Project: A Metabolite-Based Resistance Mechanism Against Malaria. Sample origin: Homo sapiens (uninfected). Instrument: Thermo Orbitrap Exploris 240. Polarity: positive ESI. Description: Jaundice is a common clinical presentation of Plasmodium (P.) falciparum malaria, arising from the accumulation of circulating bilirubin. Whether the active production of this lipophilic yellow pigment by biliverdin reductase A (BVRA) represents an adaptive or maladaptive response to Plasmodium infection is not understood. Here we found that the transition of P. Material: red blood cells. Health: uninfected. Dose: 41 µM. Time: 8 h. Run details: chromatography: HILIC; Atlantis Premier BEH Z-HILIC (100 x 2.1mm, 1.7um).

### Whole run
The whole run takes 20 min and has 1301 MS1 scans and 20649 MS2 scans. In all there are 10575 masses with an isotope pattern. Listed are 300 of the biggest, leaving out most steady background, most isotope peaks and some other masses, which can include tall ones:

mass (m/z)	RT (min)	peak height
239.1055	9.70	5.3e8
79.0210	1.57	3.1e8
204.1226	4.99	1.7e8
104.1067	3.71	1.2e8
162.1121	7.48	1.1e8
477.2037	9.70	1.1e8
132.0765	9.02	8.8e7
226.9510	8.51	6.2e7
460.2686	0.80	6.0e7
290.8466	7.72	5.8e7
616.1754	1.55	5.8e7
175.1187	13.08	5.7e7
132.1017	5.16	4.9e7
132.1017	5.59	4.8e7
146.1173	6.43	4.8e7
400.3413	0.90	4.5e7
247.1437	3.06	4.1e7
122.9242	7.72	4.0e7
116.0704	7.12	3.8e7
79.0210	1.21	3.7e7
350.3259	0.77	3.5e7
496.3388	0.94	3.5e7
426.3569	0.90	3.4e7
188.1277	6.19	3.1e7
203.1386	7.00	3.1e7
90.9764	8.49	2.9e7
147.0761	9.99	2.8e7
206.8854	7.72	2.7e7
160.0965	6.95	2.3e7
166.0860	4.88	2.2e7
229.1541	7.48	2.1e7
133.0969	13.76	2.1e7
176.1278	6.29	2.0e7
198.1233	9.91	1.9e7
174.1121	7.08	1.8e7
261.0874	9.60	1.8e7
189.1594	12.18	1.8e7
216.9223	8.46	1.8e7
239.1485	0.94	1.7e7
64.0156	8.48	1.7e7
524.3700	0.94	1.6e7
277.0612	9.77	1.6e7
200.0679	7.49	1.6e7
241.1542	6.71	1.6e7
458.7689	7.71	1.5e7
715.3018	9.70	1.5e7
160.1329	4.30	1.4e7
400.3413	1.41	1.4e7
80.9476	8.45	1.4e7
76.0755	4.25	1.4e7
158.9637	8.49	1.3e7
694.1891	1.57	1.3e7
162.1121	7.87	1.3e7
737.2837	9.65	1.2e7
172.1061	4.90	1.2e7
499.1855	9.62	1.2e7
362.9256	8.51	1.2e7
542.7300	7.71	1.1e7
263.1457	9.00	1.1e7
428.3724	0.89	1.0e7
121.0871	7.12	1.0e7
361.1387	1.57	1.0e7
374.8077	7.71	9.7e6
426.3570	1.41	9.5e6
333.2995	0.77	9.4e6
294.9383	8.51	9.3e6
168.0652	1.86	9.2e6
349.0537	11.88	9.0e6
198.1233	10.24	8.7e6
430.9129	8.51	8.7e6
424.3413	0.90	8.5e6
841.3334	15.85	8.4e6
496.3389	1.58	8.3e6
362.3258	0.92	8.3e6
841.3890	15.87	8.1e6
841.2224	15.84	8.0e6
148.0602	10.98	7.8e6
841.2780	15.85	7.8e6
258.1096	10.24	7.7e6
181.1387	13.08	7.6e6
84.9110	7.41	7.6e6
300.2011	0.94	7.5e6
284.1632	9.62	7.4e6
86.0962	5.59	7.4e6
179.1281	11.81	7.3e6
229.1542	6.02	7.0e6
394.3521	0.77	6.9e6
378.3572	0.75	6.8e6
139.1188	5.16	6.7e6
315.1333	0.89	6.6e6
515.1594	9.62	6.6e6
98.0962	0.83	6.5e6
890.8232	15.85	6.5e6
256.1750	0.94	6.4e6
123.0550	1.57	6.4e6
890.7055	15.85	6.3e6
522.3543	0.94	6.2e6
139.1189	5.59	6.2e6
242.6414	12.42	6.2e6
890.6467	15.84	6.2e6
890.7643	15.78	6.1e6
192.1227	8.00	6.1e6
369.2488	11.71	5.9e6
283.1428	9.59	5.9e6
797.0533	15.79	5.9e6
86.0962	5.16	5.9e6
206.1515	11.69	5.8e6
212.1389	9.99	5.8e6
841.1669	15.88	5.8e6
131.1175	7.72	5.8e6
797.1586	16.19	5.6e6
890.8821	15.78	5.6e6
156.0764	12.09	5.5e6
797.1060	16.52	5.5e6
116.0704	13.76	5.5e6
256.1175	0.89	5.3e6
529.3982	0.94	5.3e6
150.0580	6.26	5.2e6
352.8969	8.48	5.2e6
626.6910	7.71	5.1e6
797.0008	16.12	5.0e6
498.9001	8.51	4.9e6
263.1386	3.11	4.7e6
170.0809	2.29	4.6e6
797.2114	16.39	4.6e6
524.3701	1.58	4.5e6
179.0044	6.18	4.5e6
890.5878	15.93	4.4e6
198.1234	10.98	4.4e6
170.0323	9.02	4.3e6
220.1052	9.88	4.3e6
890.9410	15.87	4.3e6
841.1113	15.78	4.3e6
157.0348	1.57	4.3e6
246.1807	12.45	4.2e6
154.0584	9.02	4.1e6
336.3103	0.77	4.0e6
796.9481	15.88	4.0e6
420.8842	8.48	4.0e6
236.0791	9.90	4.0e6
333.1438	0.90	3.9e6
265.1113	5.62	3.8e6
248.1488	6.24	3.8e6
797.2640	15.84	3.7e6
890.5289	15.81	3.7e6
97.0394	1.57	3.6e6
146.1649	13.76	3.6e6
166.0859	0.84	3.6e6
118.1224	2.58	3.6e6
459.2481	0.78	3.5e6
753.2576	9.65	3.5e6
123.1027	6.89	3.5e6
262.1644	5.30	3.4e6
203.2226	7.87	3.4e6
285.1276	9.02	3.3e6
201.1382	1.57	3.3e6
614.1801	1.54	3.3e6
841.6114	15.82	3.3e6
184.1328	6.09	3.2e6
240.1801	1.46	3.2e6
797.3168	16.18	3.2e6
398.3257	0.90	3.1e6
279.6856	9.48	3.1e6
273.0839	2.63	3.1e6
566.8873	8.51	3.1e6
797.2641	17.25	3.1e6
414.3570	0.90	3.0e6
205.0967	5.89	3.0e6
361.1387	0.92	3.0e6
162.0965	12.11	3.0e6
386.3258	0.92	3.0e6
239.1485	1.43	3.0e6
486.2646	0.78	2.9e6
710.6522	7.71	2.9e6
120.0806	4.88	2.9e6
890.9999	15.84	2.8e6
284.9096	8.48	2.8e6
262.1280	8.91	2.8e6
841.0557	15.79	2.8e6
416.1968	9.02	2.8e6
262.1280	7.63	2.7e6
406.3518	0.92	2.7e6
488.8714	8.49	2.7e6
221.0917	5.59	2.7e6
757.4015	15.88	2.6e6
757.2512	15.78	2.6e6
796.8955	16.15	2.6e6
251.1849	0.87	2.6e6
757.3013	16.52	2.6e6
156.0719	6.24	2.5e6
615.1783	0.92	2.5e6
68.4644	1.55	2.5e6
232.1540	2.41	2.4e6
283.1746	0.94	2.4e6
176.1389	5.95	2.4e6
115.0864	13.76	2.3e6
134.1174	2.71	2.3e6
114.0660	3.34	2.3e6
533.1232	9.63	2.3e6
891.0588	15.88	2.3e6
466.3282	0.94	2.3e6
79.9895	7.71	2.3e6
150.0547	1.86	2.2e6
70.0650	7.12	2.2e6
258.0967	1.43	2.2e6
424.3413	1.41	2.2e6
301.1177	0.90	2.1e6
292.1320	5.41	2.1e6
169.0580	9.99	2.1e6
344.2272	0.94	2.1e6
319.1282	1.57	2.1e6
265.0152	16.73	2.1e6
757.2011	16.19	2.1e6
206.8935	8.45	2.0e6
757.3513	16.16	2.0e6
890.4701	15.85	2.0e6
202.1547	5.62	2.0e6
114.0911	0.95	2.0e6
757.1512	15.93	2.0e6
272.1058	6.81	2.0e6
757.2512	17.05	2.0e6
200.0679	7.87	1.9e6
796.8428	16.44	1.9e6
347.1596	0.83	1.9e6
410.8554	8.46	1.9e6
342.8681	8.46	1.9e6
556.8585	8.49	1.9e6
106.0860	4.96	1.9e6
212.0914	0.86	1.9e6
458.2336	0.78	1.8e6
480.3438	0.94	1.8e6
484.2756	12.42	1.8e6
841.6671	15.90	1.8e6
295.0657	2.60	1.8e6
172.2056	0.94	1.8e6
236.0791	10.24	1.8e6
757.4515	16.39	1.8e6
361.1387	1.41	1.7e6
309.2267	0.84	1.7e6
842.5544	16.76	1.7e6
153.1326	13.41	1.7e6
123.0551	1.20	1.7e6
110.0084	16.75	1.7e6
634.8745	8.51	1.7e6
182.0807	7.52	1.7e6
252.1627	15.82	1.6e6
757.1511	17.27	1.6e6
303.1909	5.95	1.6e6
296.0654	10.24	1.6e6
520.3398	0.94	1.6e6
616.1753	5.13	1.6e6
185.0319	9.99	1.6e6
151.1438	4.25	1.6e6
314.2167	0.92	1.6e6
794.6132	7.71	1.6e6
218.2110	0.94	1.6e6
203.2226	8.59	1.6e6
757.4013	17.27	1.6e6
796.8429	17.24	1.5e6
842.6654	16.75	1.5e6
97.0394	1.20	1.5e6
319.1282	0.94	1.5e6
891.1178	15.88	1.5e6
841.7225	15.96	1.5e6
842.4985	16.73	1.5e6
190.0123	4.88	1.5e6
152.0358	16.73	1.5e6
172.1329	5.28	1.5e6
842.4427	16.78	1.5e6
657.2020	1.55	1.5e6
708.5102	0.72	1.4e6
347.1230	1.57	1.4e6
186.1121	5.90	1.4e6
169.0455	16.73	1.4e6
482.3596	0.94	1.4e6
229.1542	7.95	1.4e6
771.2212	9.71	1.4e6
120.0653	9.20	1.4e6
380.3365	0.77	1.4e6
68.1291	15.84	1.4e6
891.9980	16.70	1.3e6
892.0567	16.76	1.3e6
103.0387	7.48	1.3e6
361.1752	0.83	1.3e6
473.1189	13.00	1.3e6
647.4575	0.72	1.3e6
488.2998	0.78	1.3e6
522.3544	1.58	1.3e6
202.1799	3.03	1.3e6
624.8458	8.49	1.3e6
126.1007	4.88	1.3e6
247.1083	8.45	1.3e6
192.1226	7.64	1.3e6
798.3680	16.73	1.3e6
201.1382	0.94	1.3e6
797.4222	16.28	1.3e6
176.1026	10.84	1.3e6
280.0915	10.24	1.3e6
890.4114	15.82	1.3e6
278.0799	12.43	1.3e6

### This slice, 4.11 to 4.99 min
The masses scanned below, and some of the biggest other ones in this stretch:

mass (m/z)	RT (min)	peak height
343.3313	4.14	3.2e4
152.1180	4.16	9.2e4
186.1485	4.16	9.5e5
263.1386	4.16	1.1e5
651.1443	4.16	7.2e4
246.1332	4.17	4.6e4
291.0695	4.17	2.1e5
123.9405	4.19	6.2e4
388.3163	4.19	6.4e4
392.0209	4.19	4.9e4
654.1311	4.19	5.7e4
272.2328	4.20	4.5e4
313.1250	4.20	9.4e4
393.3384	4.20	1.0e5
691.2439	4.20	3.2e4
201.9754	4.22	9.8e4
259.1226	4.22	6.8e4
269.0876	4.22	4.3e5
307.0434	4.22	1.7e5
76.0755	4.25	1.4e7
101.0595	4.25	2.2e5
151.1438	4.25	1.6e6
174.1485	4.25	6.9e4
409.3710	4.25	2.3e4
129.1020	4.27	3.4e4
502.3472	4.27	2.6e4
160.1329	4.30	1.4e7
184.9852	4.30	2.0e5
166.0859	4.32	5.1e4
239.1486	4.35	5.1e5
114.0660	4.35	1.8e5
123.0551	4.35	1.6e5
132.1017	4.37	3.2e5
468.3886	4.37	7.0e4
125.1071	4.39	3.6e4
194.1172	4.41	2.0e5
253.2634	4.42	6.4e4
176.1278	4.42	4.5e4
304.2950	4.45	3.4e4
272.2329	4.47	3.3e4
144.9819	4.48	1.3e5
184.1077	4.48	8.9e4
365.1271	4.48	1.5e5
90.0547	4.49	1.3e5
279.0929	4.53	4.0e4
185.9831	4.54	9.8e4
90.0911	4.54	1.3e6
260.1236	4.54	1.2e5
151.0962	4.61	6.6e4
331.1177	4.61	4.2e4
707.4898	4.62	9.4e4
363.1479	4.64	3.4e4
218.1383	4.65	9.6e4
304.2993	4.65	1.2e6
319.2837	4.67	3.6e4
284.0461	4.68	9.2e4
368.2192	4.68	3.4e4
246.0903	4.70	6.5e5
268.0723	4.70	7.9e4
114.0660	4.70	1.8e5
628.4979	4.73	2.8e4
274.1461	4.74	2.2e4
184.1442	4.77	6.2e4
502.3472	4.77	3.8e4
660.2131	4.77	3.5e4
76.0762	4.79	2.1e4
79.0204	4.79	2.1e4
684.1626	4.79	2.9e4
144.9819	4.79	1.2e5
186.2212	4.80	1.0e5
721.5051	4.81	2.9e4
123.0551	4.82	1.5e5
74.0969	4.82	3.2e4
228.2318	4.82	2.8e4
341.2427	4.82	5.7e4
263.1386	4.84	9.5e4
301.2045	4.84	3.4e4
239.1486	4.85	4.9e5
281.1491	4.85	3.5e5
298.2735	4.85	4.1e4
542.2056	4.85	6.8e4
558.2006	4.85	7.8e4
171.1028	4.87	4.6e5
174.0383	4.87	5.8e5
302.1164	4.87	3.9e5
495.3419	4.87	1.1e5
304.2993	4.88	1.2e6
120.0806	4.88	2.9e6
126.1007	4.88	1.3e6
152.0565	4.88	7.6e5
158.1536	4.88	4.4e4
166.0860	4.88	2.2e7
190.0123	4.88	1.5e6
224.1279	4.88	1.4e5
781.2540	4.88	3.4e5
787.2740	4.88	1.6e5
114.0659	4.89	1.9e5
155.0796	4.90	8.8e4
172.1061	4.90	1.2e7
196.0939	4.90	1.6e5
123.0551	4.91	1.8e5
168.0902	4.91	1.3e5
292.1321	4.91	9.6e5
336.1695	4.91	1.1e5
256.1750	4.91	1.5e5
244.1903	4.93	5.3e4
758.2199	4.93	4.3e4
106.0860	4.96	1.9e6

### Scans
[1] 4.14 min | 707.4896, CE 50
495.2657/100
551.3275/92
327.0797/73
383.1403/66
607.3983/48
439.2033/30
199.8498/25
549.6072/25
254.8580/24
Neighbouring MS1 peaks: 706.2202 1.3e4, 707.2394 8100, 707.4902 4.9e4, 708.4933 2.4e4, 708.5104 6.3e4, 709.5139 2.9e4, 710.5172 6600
Tentative formulas, best first: C43H68N2O4P+, score 0.18. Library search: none.

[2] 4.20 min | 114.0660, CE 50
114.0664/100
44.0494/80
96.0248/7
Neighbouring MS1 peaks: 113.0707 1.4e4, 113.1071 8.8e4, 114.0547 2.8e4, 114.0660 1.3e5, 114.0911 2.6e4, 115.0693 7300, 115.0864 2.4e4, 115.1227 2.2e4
Likely Creatinine, CN1CC(=O)NC1=N (C4H7N3O, [M+H]+). This scan alone may not settle the call. Estimated probability 0.80.
Fragment ions:
- 44.0494 C2H6N+ loss of C2H2N2O
- 114.0664 C4H8N3O+ (precursor)
Chance of each structure for C4H7N3O [M+H]+:
- Creatinine, CN1CC(=O)NC1=N (0.80)
- none of these (0.20)

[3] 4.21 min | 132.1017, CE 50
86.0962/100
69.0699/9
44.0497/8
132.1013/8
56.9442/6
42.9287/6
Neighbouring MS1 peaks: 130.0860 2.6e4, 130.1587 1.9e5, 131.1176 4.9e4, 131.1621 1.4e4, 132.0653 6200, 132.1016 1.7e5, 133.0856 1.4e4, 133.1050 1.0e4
C6H14NO2+; most likely C6H13NO2 as [M+H]+. No structure assigned. Estimated probability 0.84. Class: Carboxylic acids and derivatives.
Fragment ions:
- 44.0497 C2H6N+ loss of C4H8O2
- 69.0699 C5H9+ loss of CH5NO2
- 86.0962 C5H12N+ loss of CH2O2
- 132.1013 C6H14NO2+ (precursor)
Chance of each structure for C6H13NO2 [M+H]+:
- Leucine, CC(C)CC(N)C(=O)O (0.30)
- none of these (0.70)

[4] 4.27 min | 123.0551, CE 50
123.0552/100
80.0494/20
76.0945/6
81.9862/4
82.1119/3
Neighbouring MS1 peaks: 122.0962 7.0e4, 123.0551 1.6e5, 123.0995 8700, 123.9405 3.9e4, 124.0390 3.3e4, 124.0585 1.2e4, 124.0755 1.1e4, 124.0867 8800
C6H7N2O+; most likely C6H6N2O as [M+H]+. No structure assigned. Estimated probability 0.84.
Fragment ions:
- 80.0494 C5H6N+ loss of HNCO
- 123.0552 C6H7N2O+ (precursor)
Chance of each structure for C6H6N2O [M+H]+:
- Nicotinamide, NC(=O)c1cccnc1 (0.43)
- Isonicotinamide, NC(=O)c1ccncc1 (0.09)
- 4H-pyrrolo[1,2-e][1,2,5]oxadiazine, C1=NOc2cccn2C1 (0.06)
- none of these (0.42)

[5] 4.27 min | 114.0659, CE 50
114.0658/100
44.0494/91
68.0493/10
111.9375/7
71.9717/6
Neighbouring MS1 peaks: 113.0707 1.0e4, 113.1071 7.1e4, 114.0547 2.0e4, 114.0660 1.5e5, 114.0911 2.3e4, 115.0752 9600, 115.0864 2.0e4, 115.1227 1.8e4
C4H8N3O+; most likely C4H7N3O as [M+H]+. No structure assigned. Estimated probability 0.85.
Fragment ions:
- 44.0494 C2H6N+ loss of C2H2N2O
- 114.0658 C4H8N3O+ (precursor)
Chance of each structure for C4H7N3O [M+H]+:
- Creatinine, CN1CC(=O)NC1=N (0.37)
- none of these (0.63)

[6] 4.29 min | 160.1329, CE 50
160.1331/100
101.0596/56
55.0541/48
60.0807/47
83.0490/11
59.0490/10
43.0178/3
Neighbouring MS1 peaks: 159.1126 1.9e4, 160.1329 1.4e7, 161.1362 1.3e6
Composition C8H18NO2+; not identified further. Estimated probability 1.00.
Fragment ions:
- 43.0178 C2H3O+
- 55.0541 C4H7+
- 59.0490 C3H7O+
- 60.0807 C3H10N+
- 83.0490 C5H7O+
- 101.0596 C5H9O2+ loss of C3H9N
- 160.1331 C8H18NO2+ (precursor)

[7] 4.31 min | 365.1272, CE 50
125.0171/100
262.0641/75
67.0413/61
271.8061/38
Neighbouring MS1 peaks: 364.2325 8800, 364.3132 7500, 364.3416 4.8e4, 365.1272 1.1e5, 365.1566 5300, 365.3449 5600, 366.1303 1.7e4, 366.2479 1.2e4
Best ion formula, uncertain: C16H21N4O4S+. Estimated probability 0.57.
Fragment ions:
- 125.0171 C5H5N2S+
- 262.0641 C12H12N3O2S+

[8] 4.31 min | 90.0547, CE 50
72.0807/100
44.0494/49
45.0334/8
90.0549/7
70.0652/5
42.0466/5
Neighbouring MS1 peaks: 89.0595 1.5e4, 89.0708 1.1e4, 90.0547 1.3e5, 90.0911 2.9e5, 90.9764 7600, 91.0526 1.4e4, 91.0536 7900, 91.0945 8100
C3H8NO2+; most likely C3H7NO2 as [M+H]+. No structure assigned. The spectrum may be mixed.

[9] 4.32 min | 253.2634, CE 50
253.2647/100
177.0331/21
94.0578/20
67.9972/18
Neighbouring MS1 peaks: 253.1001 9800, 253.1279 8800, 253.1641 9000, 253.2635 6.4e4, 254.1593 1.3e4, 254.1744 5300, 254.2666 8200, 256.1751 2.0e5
Best ion formula, uncertain: C16H33N2+. This scan alone may not settle the call.

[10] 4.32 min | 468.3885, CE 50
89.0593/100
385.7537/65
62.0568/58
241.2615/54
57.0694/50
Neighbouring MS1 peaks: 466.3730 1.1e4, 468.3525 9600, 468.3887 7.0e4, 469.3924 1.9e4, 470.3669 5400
Best ion formula, uncertain: C24H54NO7+.

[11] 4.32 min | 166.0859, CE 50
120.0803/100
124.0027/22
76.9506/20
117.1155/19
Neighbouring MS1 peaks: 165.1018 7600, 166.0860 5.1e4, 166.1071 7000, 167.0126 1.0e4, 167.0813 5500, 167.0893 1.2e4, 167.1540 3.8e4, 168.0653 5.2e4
C9H12NO2+; most likely C9H11NO2 as [M+H]+. No structure assigned. Estimated probability 0.84.
Fragment ions:
- 120.0803 C8H10N+ loss of CH2O2
Chance of each structure for C9H11NO2 [M+H]+:
- Phenylalanine, NC(Cc1ccccc1)C(=O)O (0.14)
- none of these (0.86)

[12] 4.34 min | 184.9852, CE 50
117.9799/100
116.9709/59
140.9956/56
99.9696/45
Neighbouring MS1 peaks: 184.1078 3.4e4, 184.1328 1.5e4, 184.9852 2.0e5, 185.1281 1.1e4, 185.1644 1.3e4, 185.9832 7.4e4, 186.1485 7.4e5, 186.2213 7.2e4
Likely inorganic or metal-containing ion. Estimated probability 0.65.

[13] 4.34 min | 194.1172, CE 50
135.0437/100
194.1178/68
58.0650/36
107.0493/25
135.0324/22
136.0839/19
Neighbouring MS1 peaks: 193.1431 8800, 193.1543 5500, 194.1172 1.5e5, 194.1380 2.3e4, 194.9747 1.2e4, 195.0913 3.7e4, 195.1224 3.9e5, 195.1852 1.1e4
Neutral losses: C3H9N to 135.0437. Fragments with one fitting formula: 107.0493 C7H7O+, 58.0650 C3H8N+. No confident formula. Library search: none.

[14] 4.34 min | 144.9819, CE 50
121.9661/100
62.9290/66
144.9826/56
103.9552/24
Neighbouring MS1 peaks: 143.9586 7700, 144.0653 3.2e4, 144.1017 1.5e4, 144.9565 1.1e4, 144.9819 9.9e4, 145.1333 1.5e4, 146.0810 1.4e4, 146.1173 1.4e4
Likely inorganic or metal-containing ion. This scan alone may not settle the call. Estimated probability 0.78.

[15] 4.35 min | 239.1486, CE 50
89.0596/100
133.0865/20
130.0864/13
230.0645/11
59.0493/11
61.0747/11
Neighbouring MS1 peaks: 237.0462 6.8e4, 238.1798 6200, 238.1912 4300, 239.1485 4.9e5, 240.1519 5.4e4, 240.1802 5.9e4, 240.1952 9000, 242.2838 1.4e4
Tentatively pentaethylene glycol, OCCOCCOCCOCCOCCO (C10H22O6, [M+H]+). Estimated probability 0.57.
Fragment ions:
- 59.0493 C3H7O+
- 89.0596 C4H9O2+
- 133.0865 C6H13O3+
Chance of each structure for C10H22O6 [M+H]+:
- pentaethylene glycol, OCCOCCOCCOCCOCCO (0.57)
- none of these (0.43)

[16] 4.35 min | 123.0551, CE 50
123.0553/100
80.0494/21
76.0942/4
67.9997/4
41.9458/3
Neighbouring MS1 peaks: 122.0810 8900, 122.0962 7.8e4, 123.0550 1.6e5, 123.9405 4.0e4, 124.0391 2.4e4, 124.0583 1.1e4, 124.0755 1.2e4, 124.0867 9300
C6H7N2O+; most likely C6H6N2O as [M+H]+. No structure assigned. Estimated probability 0.83.
Fragment ions:
- 67.9997 C2N2O+•
- 80.0494 C5H6N+ loss of HNCO
- 123.0553 C6H7N2O+ (precursor)
Chance of each structure for C6H6N2O [M+H]+:
- Nicotinamide, NC(=O)c1cccnc1 (0.43)
- Isonicotinamide, NC(=O)c1ccncc1 (0.11)
- 4H-pyrrolo[1,2-e][1,2,5]oxadiazine, C1=NOc2cccn2C1 (0.09)
- none of these (0.37)

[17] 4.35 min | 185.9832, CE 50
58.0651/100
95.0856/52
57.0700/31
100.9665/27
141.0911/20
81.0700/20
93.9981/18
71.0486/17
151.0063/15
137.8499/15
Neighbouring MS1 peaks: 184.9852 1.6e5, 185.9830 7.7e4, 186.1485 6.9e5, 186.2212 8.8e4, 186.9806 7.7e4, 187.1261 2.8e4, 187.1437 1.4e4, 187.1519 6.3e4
Likely inorganic or metal-containing ion. This scan alone may not settle the call. Estimated probability 0.78. The spectrum may be mixed.

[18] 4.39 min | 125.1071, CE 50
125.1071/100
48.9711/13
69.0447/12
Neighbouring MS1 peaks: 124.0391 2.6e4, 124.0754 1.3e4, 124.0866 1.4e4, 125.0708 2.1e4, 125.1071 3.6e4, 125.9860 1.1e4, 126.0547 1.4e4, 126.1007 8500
Best ion formula, uncertain: C7H13N2+. Another ion of the same compound would help confirm this.

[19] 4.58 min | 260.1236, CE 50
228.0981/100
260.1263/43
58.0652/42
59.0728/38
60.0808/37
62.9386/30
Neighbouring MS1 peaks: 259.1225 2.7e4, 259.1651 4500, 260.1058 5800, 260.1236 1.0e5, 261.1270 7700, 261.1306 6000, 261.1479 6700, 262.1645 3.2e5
Ion C10H18N3O5+; neutral C10H17N3O5, RDBE 4; structure open.
Fragment ions:
- 58.0652 C3H8N+
- 60.0808 C3H10N+
- 228.0981 C9H14N3O4+ loss of CH4O
- 260.1263 C10H18N3O5+ (precursor)

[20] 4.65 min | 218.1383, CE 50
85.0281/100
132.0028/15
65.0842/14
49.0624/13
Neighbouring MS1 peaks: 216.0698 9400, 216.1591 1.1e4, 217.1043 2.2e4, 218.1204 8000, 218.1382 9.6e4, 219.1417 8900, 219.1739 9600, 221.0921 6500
Composition C10H20NO4+; not identified further. Estimated probability 1.00.
Fragment ions:
- 85.0281 C4H5O2+

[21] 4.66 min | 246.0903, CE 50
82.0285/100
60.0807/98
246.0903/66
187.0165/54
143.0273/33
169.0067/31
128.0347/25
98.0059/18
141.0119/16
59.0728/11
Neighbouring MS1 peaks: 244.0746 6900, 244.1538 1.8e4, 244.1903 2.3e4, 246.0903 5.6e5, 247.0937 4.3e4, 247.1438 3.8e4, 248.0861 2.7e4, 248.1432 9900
Composition C9H16N3O3S+; not identified further. Estimated probability 0.99. Class: Carboxylic acids and derivatives.
Fragment ions:
- 60.0807 C3H10N+
- 82.0285 C4H4NO+
- 98.0059 C4H4NS+
- 128.0347 C5H6NO3+
- 141.0119 C5H5N2OS+
- 143.0273 C5H7N2OS+
- 169.0067 C6H5N2O2S+
- 187.0165 C6H7N2O3S+ loss of C3H9N
- 246.0903 C9H16N3O3S+ (precursor)
Chance of each structure for C9H15N3O3S [M+H]+:
- C[N+](C)(C)C(CC1NC(=S)NC1=O)C(=O)[O-] (in silico) (0.08)
- C[N+](C)(C)C(C(=O)[O-])C(O)c1c[nH]c(=S)[nH]1 (0.06)
- none of these (0.86)

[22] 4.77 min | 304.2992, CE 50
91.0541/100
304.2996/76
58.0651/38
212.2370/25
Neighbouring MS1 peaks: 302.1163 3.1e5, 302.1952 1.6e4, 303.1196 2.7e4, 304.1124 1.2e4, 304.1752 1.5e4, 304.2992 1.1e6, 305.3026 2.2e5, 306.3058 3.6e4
Benzododecinium, CCCCCCCCCCCC[N+](C)(C)Cc1ccccc1 or a close isomer (C21H38N, [M]+). Estimated probability 0.97. Class: Benzene and substituted derivatives.
Fragment ions:
- 58.0651 C3H8N+
- 91.0541 C7H7+
- 212.2370 C14H30N+ loss of C7H8
- 304.2996 C21H38N+ (precursor)

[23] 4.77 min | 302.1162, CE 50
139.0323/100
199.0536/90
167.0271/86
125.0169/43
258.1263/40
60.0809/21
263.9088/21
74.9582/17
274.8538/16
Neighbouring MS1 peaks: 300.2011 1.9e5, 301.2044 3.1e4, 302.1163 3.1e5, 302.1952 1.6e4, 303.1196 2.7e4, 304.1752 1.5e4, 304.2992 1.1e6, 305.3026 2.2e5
C12H20N3O4S+; most likely C12H19N3O4S as [M+H]+. No structure assigned. Estimated probability 0.75.
Fragment ions:
- 60.0809 C3H10N+
- 125.0169 C5H5N2S+
- 139.0323 C6H7N2S+
- 167.0271 C7H7N2OS+
- 199.0536 C8H11N2O2S+
- 258.1263 C11H20N3O2S+ loss of CO2
Chance of each structure for C12H19N3O4S [M+H]+:
- COC(=O)CSc1ncc(CC(C(=O)[O-])[N+](C)(C)C)[nH]1 (in silico) (0.20)
- none of these (0.80)

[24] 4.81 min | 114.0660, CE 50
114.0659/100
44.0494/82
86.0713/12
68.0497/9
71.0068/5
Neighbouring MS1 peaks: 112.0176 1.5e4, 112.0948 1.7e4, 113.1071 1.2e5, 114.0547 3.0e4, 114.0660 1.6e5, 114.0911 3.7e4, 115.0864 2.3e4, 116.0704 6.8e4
Likely Creatinine, CN1CC(=O)NC1=N (C4H7N3O, [M+H]+). Estimated probability 0.85.
Fragment ions:
- 44.0494 C2H6N+ loss of C2H2N2O
- 86.0713 C3H8N3+ loss of CO
- 114.0659 C4H8N3O+ (precursor)
Chance of each structure for C4H7N3O [M+H]+:
- Creatinine, CN1CC(=O)NC1=N (0.85)
- none of these (0.15)

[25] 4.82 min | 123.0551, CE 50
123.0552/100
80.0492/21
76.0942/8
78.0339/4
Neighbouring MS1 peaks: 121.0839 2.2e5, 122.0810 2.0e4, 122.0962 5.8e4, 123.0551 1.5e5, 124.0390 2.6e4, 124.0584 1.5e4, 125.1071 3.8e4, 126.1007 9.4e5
C6H7N2O+; most likely C6H6N2O as [M+H]+. No structure assigned. Estimated probability 0.85.
Fragment ions:
- 78.0339 C5H4N+ loss of CH3NO
- 80.0492 C5H6N+ loss of HNCO
- 123.0552 C6H7N2O+ (precursor)
Chance of each structure for C6H6N2O [M+H]+:
- Nicotinamide, NC(=O)c1cccnc1 (0.43)
- Isonicotinamide, NC(=O)c1ccncc1 (0.09)
- none of these (0.48)

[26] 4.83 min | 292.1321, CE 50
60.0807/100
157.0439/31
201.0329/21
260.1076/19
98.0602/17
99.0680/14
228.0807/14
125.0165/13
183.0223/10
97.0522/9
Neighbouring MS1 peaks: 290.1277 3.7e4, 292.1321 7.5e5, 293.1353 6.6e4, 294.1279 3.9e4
Fragments with one fitting formula: 98.0602 C5H8NO+, 60.0807 C3H10N+. No confident formula. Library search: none.

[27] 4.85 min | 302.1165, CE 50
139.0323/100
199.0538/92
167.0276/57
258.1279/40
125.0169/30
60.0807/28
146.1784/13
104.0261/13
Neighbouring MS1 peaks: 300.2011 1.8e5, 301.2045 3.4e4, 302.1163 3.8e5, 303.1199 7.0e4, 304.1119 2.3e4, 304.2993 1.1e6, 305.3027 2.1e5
C12H20N3O4S+; most likely C12H19N3O4S as [M+H]+. No structure assigned. Estimated probability 0.75. Class: Carboxylic acids and derivatives.
Fragment ions:
- 60.0807 C3H10N+
- 104.0261 C7H4O+•
- 125.0169 C5H5N2S+
- 139.0323 C6H7N2S+
- 167.0276 C7H7N2OS+
- 199.0538 C8H11N2O2S+
Chance of each structure for C12H19N3O4S [M+H]+:
- COC(=O)CSc1ncc(CC(C(=O)[O-])[N+](C)(C)C)[nH]1 (in silico) (0.20)
- none of these (0.80)

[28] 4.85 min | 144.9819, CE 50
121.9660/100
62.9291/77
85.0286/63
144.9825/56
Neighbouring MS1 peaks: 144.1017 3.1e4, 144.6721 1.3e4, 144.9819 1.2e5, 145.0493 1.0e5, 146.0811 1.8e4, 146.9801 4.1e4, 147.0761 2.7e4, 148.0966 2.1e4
Likely inorganic or metal-containing ion. This scan alone may not settle the call. Estimated probability 0.78.

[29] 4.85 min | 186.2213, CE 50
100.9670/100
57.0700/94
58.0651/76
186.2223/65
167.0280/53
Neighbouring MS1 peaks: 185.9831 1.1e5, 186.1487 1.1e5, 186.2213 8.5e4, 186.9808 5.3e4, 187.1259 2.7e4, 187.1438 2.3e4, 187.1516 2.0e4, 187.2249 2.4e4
Composition C12H28N+; not identified further. Estimated probability 0.98. The spectrum may be mixed.
Fragment ions:
- 57.0700 C4H9+
- 58.0651 C3H8N+
- 186.2223 C12H28N+ (precursor)

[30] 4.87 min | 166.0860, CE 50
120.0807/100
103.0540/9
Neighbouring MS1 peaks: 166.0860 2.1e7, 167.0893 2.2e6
Level 2: Phenylalanine | C9H11NO2 | [M+H]+ | NC(Cc1ccccc1)C(=O)O.
Fragment ions:
- 103.0540 C8H7+ loss of CH5NO2
- 120.0807 C8H10N+ loss of CH2O2

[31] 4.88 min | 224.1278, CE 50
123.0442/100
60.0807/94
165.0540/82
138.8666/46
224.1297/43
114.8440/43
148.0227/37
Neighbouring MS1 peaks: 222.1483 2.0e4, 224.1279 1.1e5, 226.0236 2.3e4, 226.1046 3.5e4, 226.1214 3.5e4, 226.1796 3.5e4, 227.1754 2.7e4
Composition C12H18NO3+; not identified further. Estimated probability 1.00.
Fragment ions:
- 60.0807 C3H10N+
- 123.0442 C7H7O2+
- 165.0540 C9H9O3+ loss of C3H9N
- 224.1297 C12H18NO3+ (precursor)

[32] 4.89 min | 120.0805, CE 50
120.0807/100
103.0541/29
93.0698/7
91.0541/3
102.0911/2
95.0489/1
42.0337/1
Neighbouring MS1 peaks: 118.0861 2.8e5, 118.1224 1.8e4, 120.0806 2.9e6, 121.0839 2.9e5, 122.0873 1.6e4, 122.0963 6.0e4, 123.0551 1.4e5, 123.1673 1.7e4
Comes out with scan 30, which has this ion among its fragments, so it may be a piece broken off in the ion source. Without that clue: Composition C8H10N+; not identified further. May be an in-source fragment. Estimated probability 1.00.
Fragment ions:
- 42.0337 C2H4N+ loss of C6H6
- 91.0541 C7H7+ loss of CH3N
- 93.0698 C7H9+ loss of HCN
- 103.0541 C8H7+ loss of NH3
- 120.0807 C8H10N+ (precursor)

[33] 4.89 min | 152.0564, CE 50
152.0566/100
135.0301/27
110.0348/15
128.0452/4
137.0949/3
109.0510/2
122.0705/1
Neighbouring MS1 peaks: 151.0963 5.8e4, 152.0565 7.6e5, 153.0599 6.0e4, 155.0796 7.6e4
Composition C5H6N5O+; not identified further. Estimated probability 1.00. Class: Imidazopyrimidines.
Fragment ions:
- 109.0510 C4H5N4+ loss of HNCO
- 110.0348 C4H4N3O+ loss of CH2N2
- 135.0301 C5H3N4O+ loss of NH3
- 152.0566 C5H6N5O+ (precursor)

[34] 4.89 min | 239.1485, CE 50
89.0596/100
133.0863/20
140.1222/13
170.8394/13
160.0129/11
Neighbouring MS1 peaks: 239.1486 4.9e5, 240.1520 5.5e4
Tentatively pentaethylene glycol, OCCOCCOCCOCCOCCO (C10H22O6, [M+H]+). Estimated probability 0.59.
Fragment ions:
- 89.0596 C4H9O2+
- 133.0863 C6H13O3+
Chance of each structure for C10H22O6 [M+H]+:
- pentaethylene glycol, OCCOCCOCCOCCOCCO (0.59)
- none of these (0.41)

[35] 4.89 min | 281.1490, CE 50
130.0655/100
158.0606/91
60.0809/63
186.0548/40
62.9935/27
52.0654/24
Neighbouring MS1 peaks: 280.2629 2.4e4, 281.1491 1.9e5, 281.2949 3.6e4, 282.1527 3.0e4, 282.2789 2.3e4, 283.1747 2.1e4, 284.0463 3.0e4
Best ion formula, uncertain: C14H21N2O4+. Another ion of the same compound would help confirm this. Estimated probability 0.81.
Fragment ions:
- 60.0809 C3H10N+
- 130.0655 C9H8N+
- 186.0548 C11H8NO2+

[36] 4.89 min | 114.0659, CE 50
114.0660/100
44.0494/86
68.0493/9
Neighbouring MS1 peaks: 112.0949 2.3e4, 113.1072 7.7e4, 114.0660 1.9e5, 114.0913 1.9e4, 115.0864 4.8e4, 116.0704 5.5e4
C4H8N3O+; most likely C4H7N3O as [M+H]+. No structure assigned. Estimated probability 0.88.
Fragment ions:
- 44.0494 C2H6N+ loss of C2H2N2O
- 114.0660 C4H8N3O+ (precursor)
Chance of each structure for C4H7N3O [M+H]+:
- Creatinine, CN1CC(=O)NC1=N (0.41)
- none of these (0.59)

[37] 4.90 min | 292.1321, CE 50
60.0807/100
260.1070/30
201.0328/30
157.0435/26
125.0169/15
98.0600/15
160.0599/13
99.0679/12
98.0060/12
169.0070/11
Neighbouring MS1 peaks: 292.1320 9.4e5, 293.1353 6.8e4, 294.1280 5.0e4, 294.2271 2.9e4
Neutral losses: CH4O to 260.1070. Fragments with one fitting formula: 160.0599 C6H10NO4+, 98.0600 C5H8NO+, 60.0807 C3H10N+. Tentative formulas, best first: C19H18NO2+, score 0.23. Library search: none.

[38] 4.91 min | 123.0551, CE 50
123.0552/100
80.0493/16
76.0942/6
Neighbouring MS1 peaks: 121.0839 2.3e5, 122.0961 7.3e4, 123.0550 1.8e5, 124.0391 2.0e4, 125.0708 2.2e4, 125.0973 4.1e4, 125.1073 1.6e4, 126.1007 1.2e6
C6H7N2O+; most likely C6H6N2O as [M+H]+. No structure assigned. This scan alone may not settle the call. Estimated probability 0.78.
Fragment ions:
- 80.0493 C5H6N+ loss of HNCO
- 123.0552 C6H7N2O+ (precursor)
Chance of each structure for C6H6N2O [M+H]+:
- Nicotinamide, NC(=O)c1cccnc1 (0.39)
- Isonicotinamide, NC(=O)c1ccncc1 (0.08)
- 4H-pyrrolo[1,2-e][1,2,5]oxadiazine, C1=NOc2cccn2C1 (0.04)
- none of these (0.49)

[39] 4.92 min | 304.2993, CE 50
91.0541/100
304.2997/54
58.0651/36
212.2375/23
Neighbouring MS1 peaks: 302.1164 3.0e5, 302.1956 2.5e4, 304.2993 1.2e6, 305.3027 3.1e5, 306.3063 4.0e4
Benzododecinium, CCCCCCCCCCCC[N+](C)(C)Cc1ccccc1 or a close isomer (C21H38N, [M]+). Estimated probability 0.97. Class: Benzene and substituted derivatives.
Fragment ions:
- 58.0651 C3H8N+
- 91.0541 C7H7+
- 212.2375 C14H30N+ loss of C7H8
- 304.2997 C21H38N+ (precursor)

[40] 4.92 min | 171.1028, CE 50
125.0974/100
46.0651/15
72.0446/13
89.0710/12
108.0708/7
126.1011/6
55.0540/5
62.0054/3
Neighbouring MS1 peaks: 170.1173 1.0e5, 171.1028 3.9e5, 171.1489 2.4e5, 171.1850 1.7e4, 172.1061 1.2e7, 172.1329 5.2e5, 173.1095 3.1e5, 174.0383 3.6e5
Neutral losses: CH2O2 to 125.0974. Fragments with one fitting formula: 55.0540 C4H7+. No confident formula. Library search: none.

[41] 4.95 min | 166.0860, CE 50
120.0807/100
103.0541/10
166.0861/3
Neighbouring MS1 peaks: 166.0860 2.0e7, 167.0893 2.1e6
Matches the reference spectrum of Phenylalanine. Formula C9H11NO2, ion [M+H]+, structure NC(Cc1ccccc1)C(=O)O. Isomers are not excluded.
Fragment ions:
- 103.0541 C8H7+ loss of CH5NO2
- 120.0807 C8H10N+ loss of CH2O2
- 166.0861 C9H12NO2+ (precursor)

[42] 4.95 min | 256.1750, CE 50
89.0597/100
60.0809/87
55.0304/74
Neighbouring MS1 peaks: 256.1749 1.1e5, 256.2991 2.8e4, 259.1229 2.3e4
Composition C10H26NO6+; not identified further. Another ion of the same compound would help confirm this. Estimated probability 0.95.
Fragment ions:
- 89.0597 C4H9O2+

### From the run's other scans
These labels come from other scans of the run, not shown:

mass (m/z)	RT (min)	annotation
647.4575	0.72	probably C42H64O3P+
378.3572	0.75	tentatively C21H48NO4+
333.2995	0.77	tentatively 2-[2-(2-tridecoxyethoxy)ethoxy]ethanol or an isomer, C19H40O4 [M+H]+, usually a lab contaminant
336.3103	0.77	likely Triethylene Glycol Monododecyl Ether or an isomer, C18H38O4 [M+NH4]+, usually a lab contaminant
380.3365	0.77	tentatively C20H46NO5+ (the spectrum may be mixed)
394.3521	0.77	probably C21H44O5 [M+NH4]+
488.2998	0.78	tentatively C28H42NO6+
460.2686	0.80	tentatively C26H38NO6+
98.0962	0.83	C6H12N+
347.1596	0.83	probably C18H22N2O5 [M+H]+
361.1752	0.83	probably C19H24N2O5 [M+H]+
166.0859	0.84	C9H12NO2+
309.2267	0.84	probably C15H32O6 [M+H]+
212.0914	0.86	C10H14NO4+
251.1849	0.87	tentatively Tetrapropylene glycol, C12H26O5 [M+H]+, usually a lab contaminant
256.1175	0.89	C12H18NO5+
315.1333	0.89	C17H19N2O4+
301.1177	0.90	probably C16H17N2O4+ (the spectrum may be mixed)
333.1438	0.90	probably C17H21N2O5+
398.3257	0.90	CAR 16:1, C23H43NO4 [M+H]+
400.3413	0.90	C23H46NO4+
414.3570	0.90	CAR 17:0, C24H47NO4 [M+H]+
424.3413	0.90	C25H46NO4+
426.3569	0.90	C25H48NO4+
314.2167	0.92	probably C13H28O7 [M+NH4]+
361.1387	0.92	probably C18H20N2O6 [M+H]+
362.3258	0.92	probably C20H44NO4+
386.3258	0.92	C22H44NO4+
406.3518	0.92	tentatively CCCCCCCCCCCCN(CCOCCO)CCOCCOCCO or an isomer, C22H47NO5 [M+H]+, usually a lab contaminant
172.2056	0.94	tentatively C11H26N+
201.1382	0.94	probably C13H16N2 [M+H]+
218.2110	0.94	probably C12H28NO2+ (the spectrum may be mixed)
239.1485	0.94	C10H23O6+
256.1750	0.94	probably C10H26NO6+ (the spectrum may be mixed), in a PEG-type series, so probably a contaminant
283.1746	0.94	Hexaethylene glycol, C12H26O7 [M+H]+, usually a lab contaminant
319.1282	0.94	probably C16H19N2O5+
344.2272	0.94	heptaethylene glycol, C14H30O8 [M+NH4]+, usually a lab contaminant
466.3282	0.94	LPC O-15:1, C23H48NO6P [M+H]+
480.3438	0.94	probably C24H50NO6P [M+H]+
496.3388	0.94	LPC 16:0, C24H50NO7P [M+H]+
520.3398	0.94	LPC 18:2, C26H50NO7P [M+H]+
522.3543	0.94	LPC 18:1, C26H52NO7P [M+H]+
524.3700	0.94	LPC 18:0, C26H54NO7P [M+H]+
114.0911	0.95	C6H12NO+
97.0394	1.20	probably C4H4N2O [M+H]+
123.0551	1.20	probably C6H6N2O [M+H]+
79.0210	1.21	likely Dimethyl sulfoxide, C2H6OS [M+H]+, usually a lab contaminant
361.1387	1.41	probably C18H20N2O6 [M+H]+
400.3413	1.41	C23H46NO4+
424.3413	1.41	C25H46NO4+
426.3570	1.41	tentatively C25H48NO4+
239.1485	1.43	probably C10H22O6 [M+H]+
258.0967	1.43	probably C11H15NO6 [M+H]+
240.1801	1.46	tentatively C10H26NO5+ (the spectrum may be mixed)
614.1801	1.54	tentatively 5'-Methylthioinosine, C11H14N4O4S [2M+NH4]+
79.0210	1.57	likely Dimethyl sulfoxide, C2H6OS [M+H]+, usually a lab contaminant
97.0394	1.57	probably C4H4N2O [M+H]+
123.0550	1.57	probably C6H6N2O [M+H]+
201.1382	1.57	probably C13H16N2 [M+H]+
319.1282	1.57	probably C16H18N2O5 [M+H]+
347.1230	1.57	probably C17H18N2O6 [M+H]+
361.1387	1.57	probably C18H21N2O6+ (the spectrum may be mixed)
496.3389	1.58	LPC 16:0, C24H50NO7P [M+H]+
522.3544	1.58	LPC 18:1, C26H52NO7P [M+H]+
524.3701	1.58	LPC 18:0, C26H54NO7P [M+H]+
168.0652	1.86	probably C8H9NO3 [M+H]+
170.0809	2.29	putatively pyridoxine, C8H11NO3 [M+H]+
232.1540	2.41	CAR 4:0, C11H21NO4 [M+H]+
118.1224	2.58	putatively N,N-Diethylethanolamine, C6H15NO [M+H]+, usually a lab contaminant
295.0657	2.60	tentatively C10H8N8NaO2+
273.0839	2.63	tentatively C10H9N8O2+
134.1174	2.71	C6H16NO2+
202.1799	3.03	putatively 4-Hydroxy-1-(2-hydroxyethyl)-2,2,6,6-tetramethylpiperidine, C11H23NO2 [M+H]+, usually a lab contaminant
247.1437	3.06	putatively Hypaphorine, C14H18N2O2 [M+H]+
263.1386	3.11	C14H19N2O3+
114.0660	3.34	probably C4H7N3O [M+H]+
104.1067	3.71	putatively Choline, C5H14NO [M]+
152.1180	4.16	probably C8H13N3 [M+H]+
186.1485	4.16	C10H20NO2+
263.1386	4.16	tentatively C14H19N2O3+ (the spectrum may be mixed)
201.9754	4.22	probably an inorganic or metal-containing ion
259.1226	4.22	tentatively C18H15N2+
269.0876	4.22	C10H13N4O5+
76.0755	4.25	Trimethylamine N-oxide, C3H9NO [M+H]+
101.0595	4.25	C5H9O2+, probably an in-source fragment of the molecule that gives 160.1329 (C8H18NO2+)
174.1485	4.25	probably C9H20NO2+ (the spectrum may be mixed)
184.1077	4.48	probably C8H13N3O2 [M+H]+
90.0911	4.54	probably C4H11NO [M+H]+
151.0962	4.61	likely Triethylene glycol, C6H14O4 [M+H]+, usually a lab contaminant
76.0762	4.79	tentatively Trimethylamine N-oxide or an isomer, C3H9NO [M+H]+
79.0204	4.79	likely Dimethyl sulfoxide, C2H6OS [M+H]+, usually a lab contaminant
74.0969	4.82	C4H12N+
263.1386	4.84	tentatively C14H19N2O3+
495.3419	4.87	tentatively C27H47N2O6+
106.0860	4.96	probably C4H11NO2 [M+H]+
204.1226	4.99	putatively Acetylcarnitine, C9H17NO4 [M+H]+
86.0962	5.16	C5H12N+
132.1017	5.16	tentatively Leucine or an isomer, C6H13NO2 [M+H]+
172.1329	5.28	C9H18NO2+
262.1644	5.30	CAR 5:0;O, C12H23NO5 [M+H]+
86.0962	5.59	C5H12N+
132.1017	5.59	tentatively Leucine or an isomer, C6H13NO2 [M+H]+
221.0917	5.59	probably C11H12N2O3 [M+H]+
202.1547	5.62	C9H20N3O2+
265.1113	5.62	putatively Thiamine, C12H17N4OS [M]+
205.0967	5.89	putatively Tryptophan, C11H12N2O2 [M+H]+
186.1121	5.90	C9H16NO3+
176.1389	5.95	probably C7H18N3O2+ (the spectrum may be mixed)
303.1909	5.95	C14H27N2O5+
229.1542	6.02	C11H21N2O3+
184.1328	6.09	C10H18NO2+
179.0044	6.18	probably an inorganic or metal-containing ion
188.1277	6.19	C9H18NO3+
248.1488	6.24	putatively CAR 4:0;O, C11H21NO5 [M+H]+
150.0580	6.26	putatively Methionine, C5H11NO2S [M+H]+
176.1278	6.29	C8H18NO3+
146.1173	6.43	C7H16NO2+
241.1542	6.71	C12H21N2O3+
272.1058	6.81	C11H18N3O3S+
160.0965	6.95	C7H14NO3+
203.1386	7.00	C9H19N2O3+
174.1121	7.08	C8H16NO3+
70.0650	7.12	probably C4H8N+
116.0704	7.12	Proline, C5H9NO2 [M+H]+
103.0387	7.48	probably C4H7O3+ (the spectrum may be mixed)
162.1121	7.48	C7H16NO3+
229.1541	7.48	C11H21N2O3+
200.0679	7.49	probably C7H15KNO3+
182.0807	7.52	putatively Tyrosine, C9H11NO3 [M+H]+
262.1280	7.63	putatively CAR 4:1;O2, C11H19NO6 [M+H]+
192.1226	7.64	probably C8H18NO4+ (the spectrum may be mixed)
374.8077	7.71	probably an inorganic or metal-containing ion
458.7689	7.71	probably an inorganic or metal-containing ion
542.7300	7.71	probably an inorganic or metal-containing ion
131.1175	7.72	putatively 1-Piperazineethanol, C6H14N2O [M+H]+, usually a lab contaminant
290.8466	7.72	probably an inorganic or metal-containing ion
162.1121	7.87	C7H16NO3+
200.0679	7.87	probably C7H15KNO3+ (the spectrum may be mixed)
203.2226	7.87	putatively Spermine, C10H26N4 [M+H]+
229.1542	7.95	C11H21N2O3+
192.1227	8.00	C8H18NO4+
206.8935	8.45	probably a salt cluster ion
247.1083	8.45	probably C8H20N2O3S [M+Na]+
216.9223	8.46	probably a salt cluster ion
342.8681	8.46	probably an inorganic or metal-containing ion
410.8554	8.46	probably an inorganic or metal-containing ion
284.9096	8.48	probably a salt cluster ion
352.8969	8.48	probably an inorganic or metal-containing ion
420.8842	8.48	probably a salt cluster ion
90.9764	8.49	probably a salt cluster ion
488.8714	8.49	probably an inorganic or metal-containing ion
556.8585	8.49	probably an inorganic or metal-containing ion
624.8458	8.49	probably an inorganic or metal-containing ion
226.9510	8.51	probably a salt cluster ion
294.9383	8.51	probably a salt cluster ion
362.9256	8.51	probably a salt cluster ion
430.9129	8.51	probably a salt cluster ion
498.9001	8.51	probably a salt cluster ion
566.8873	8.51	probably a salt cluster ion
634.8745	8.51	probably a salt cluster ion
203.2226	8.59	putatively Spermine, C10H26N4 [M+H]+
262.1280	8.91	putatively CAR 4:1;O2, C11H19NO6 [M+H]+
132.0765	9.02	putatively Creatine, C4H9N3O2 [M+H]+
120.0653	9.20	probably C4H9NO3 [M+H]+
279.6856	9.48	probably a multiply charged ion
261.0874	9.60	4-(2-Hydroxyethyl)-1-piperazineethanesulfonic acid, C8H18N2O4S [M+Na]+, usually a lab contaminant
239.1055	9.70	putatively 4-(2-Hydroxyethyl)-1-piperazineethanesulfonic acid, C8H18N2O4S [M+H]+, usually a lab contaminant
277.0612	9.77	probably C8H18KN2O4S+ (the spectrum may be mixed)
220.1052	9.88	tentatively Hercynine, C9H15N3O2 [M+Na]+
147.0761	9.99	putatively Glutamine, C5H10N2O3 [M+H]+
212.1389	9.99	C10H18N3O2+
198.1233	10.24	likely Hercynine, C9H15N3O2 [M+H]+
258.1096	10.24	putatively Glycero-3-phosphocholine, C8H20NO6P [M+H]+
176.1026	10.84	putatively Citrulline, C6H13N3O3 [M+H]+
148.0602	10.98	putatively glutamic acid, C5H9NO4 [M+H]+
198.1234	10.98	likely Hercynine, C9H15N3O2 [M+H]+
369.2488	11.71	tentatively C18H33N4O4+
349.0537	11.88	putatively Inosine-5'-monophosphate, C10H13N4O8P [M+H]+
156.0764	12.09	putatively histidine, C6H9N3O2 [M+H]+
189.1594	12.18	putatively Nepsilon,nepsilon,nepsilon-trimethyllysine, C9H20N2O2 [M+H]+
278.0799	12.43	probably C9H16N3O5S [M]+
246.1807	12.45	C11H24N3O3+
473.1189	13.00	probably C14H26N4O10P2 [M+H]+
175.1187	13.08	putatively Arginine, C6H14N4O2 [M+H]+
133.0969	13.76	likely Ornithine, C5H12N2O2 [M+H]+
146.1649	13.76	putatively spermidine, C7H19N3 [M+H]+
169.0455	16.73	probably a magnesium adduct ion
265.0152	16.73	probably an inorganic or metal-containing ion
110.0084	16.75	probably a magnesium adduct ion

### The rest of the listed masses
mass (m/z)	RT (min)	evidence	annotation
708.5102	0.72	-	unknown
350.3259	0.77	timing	probably [M+NH4]+ of the molecule that gives 333.2995 (tentatively 2-[2-(2-tridecoxyethoxy)ethoxy]ethanol or an isomer), usually a lab contaminant
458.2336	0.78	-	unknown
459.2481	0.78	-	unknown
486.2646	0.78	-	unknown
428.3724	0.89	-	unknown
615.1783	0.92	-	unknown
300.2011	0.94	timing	probably [M+NH4]+ of the molecule that gives 283.1746 (Hexaethylene glycol), usually a lab contaminant
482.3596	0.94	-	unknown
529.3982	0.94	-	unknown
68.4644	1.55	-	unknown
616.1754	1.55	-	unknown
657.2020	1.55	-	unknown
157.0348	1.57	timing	probably [2M+H]+ of the molecule that gives 79.0210 (likely Dimethyl sulfoxide), usually a lab contaminant
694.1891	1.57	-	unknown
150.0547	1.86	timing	probably [M+H-H2O]+ of the molecule that gives 168.0652 (C8H9NO3)
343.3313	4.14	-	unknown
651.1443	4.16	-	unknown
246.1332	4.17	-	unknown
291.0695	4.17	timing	probably [M+Na]+ of the molecule that gives 269.0876 (C10H12N4O5)
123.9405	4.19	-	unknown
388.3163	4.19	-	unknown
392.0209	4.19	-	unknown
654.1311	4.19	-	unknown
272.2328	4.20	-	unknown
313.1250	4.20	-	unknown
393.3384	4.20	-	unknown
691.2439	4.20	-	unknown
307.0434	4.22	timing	probably [M+K]+ of the molecule that gives 269.0876 (C10H12N4O5)
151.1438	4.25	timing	probably [2M+H]+ of the molecule that gives 76.0755 (Trimethylamine N-oxide)
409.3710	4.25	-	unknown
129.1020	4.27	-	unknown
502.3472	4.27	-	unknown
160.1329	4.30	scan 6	C8H18NO2+
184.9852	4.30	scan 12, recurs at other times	probably an inorganic or metal-containing ion (perhaps background, or a peak's tail)
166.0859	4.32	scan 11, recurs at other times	probably C9H11NO2 [M+H]+ (perhaps background, or a peak's tail)
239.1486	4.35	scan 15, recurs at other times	tentatively pentaethylene glycol, C10H22O6 [M+H]+, usually a lab contaminant (perhaps background, or a peak's tail)
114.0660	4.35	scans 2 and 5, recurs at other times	likely Creatinine, C4H7N3O [M+H]+ (perhaps background, or a peak's tail)
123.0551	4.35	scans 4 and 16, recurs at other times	probably C6H6N2O [M+H]+ (perhaps background, or a peak's tail)
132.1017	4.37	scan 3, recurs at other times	probably C6H13NO2 [M+H]+ (perhaps background, or a peak's tail)
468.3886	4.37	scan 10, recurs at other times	tentatively C24H54NO7+ (perhaps background, or a peak's tail)
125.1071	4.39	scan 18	tentatively C7H13N2+
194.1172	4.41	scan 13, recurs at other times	unknown (perhaps background, or a peak's tail)
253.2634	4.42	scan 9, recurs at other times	tentatively C16H33N2+ (perhaps background, or a peak's tail)
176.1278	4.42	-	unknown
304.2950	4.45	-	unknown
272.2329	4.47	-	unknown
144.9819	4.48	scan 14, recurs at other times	probably an inorganic or metal-containing ion (perhaps background, or a peak's tail)
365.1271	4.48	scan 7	tentatively C16H21N4O4S+
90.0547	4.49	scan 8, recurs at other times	probably C3H7NO2 [M+H]+ (the spectrum may be mixed) (perhaps background, or a peak's tail)
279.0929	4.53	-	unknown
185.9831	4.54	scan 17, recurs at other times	probably an inorganic or metal-containing ion (perhaps background, or a peak's tail)
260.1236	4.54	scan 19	C10H18N3O5+
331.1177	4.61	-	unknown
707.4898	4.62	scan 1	unknown
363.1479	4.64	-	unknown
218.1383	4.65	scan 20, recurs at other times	C10H20NO4+ (perhaps background, or a peak's tail)
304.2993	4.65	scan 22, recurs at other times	Benzododecinium or an isomer, C21H38N [M]+, usually a lab contaminant (perhaps background, or a peak's tail)
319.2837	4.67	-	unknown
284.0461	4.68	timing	probably [M+K]+ of the molecule that gives 246.0903 (C9H15N3O3S)
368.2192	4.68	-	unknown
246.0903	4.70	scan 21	C9H16N3O3S+, which with 268.0723 and 284.0461 fits [M+H]+ of C9H15N3O3S
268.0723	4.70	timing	probably [M+Na]+ of the molecule that gives 246.0903 (C9H15N3O3S)
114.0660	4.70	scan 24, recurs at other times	likely Creatinine, C4H7N3O [M+H]+ (perhaps background, or a peak's tail)
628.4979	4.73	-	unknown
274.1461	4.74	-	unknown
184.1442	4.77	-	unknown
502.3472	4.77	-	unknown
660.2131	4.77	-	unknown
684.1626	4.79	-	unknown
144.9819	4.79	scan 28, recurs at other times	probably an inorganic or metal-containing ion (perhaps background, or a peak's tail)
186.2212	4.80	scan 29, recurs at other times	C12H28N+ (the spectrum may be mixed) (perhaps background, or a peak's tail)
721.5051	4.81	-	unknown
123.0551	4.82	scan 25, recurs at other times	probably C6H6N2O [M+H]+ (perhaps background, or a peak's tail)
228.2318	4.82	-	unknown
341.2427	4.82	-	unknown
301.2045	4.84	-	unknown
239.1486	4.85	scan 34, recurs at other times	tentatively pentaethylene glycol, C10H22O6 [M+H]+, usually a lab contaminant (perhaps background, or a peak's tail)
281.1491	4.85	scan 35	tentatively C14H21N2O4+
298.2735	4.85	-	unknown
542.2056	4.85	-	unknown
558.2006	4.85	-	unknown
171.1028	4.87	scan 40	unknown
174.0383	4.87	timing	probably [M+Na]+ of the molecule that gives 152.0565 (C5H5N5O)
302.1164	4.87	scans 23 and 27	probably C12H19N3O4S [M+H]+
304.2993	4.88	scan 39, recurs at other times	Benzododecinium or an isomer, C21H38N [M]+, usually a lab contaminant (perhaps background, or a peak's tail)
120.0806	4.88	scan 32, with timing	C8H10N+, probably an in-source fragment of the molecule that gives 166.0860 (putatively Phenylalanine)
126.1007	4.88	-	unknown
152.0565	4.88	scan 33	C5H6N5O+, which with 174.0383 and 190.0123 fits [M+H]+ of C5H5N5O
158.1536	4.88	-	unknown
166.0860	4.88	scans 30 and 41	putatively Phenylalanine, C9H11NO2 [M+H]+
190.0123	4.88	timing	probably [M+K]+ of the molecule that gives 152.0565 (C5H5N5O)
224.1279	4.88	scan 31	C12H18NO3+
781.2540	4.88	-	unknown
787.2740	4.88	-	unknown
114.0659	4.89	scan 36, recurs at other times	probably C4H7N3O [M+H]+ (perhaps background, or a peak's tail)
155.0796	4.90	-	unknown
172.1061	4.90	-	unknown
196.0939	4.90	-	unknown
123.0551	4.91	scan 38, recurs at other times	probably C6H6N2O [M+H]+ (perhaps background, or a peak's tail)
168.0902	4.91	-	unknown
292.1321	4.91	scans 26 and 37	unknown
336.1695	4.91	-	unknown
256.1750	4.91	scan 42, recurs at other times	probably C10H26NO6+ (perhaps background, or a peak's tail)
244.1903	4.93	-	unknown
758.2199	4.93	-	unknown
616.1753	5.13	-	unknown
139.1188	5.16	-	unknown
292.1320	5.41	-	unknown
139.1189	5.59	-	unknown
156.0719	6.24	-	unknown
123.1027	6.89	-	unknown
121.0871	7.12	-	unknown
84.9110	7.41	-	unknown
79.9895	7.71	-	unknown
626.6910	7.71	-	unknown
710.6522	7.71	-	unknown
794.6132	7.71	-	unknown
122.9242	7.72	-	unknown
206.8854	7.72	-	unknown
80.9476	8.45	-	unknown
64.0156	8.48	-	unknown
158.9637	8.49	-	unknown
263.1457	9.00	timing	probably [2M+H]+ of the molecule that gives 132.0765 (putatively Creatine)
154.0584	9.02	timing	probably [M+Na]+ of the molecule that gives 132.0765 (putatively Creatine)
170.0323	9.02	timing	probably [M+K]+ of the molecule that gives 132.0765 (putatively Creatine)
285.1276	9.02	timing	probably [2M+Na]+ of the molecule that gives 132.0765 (putatively Creatine)
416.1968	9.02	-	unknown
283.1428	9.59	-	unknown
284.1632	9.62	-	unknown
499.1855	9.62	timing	probably [2M+Na]+ of the molecule that gives 261.0874 (C8H18N2O4S), usually a lab contaminant
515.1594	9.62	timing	probably [2M+K]+ of the molecule that gives 261.0874 (C8H18N2O4S), usually a lab contaminant
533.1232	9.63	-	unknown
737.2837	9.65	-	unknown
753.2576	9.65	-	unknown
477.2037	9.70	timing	probably [2M+H]+ of the molecule that gives 239.1055 (C8H18N2O4S), usually a lab contaminant
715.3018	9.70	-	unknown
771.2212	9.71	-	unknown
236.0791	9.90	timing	probably [M+K]+ of the molecule that gives 220.1052 (tentatively Hercynine)
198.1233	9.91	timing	probably [M+H]+ of the molecule that gives 220.1052 (tentatively Hercynine)
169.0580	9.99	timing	probably [M+Na]+ of the molecule that gives 147.0761 (putatively Glutamine)
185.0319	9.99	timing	probably [M+K]+ of the molecule that gives 147.0761 (putatively Glutamine)
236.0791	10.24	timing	probably [M+K]+ of the molecule that gives 198.1233 (likely Hercynine)
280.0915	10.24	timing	probably [M+Na]+ of the molecule that gives 258.1096 (putatively Glycero-3-phosphocholine)
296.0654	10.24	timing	probably [M+K]+ of the molecule that gives 258.1096 (putatively Glycero-3-phosphocholine)
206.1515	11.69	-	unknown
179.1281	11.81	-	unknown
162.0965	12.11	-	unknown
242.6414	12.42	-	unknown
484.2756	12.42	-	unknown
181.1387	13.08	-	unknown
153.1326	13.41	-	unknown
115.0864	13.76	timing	probably [M+H-H2O]+ of the molecule that gives 133.0969 (likely Ornithine)
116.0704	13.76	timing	probably [M+H-NH3]+ of the molecule that gives 133.0969 (likely Ornithine)
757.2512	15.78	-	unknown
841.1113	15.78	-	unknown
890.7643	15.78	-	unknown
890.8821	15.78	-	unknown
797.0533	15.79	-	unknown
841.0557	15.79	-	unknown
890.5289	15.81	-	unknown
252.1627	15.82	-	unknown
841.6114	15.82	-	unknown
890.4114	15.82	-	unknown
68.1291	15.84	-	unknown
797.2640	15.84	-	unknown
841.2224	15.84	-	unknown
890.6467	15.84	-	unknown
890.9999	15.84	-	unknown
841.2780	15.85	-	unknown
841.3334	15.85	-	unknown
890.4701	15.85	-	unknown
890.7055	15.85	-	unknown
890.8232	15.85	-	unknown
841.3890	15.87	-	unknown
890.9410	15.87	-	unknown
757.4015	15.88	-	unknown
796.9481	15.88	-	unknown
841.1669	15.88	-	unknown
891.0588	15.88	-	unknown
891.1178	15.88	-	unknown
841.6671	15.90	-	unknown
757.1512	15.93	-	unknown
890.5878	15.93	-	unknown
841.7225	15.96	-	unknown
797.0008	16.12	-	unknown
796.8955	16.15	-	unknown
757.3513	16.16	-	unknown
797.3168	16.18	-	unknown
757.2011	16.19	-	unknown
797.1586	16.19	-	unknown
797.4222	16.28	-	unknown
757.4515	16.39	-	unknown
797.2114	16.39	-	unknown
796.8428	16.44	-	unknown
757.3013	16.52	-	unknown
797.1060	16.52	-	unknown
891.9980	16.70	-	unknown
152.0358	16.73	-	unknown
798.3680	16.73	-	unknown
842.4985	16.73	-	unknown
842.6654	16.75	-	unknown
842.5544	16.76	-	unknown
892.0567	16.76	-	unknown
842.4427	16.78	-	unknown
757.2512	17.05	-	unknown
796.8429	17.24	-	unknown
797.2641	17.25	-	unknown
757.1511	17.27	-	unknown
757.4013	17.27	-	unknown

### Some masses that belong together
- At 0.77 min, 2 masses probably come from one molecule, tentatively 2-[2-(2-tridecoxyethoxy)ethoxy]ethanol or an isomer (C19H40O4), usually a lab contaminant: 333.2995 [M+H]+ and 350.3259 [M+NH4]+.
- At 0.94 min, 2 masses probably come from one molecule, Hexaethylene glycol (C12H26O7), usually a lab contaminant: 283.1746 [M+H]+ and 300.2011 [M+NH4]+.
- At 1.57 min, 2 masses probably come from one molecule, likely Dimethyl sulfoxide (C2H6OS), usually a lab contaminant: 79.0210 [M+H]+ and 157.0348 [2M+H]+.
- At 1.86 min, 2 masses probably come from one molecule, C8H9NO3: 168.0652 [M+H]+ and 150.0547 [M+H-H2O]+.
- At 4.22 min, 3 masses probably come from one molecule, C10H12N4O5: 269.0876 [M+H]+, 291.0695 [M+Na]+ and 307.0434 [M+K]+.
- At 4.25 min, 2 masses probably come from one molecule, Trimethylamine N-oxide (C3H9NO): 76.0755 [M+H]+ and 151.1438 [2M+H]+.
- At 4.70 min, 3 masses probably come from one molecule, C9H15N3O3S: 246.0903 [M+H]+, 268.0723 [M+Na]+ and 284.0461 [M+K]+.
- At 4.88 min, 2 masses probably come from one molecule, putatively Phenylalanine (C9H11NO2): 166.0860 [M+H]+ and 120.0806 fragment.
- At 4.88 min, 3 masses probably come from one molecule, C5H5N5O: 152.0565 [M+H]+, 174.0383 [M+Na]+ and 190.0123 [M+K]+.
- At 9.02 min, 5 masses probably come from one molecule, putatively Creatine (C4H9N3O2): 132.0765 [M+H]+, 154.0584 [M+Na]+, 170.0323 [M+K]+, 263.1457 [2M+H]+ and 285.1276 [2M+Na]+.
- At 9.60 min, 3 masses probably come from one molecule, 4-(2-Hydroxyethyl)-1-piperazineethanesulfonic acid (C8H18N2O4S), usually a lab contaminant: 261.0874 [M+Na]+, 499.1855 [2M+Na]+ and 515.1594 [2M+K]+.
- At 9.70 min, 2 masses probably come from one molecule, putatively 4-(2-Hydroxyethyl)-1-piperazineethanesulfonic acid (C8H18N2O4S), usually a lab contaminant: 239.1055 [M+H]+ and 477.2037 [2M+H]+.
- At 9.88 min, 3 masses probably come from one molecule, tentatively Hercynine (C9H15N3O2): 220.1052 [M+Na]+, 198.1233 [M+H]+ and 236.0791 [M+K]+.
- At 9.99 min, 3 masses probably come from one molecule, putatively Glutamine (C5H10N2O3): 147.0761 [M+H]+, 169.0580 [M+Na]+ and 185.0319 [M+K]+.
- At 10.24 min, 2 masses probably come from one molecule, likely Hercynine (C9H15N3O2): 198.1233 [M+H]+ and 236.0791 [M+K]+.
- At 10.24 min, 3 masses probably come from one molecule, putatively Glycero-3-phosphocholine (C8H20NO6P): 258.1096 [M+H]+, 280.0915 [M+Na]+ and 296.0654 [M+K]+.
- At 13.76 min, 3 masses probably come from one molecule, likely Ornithine (C5H12N2O2): 133.0969 [M+H]+, 115.0864 [M+H-H2O]+ and 116.0704 [M+H-NH3]+.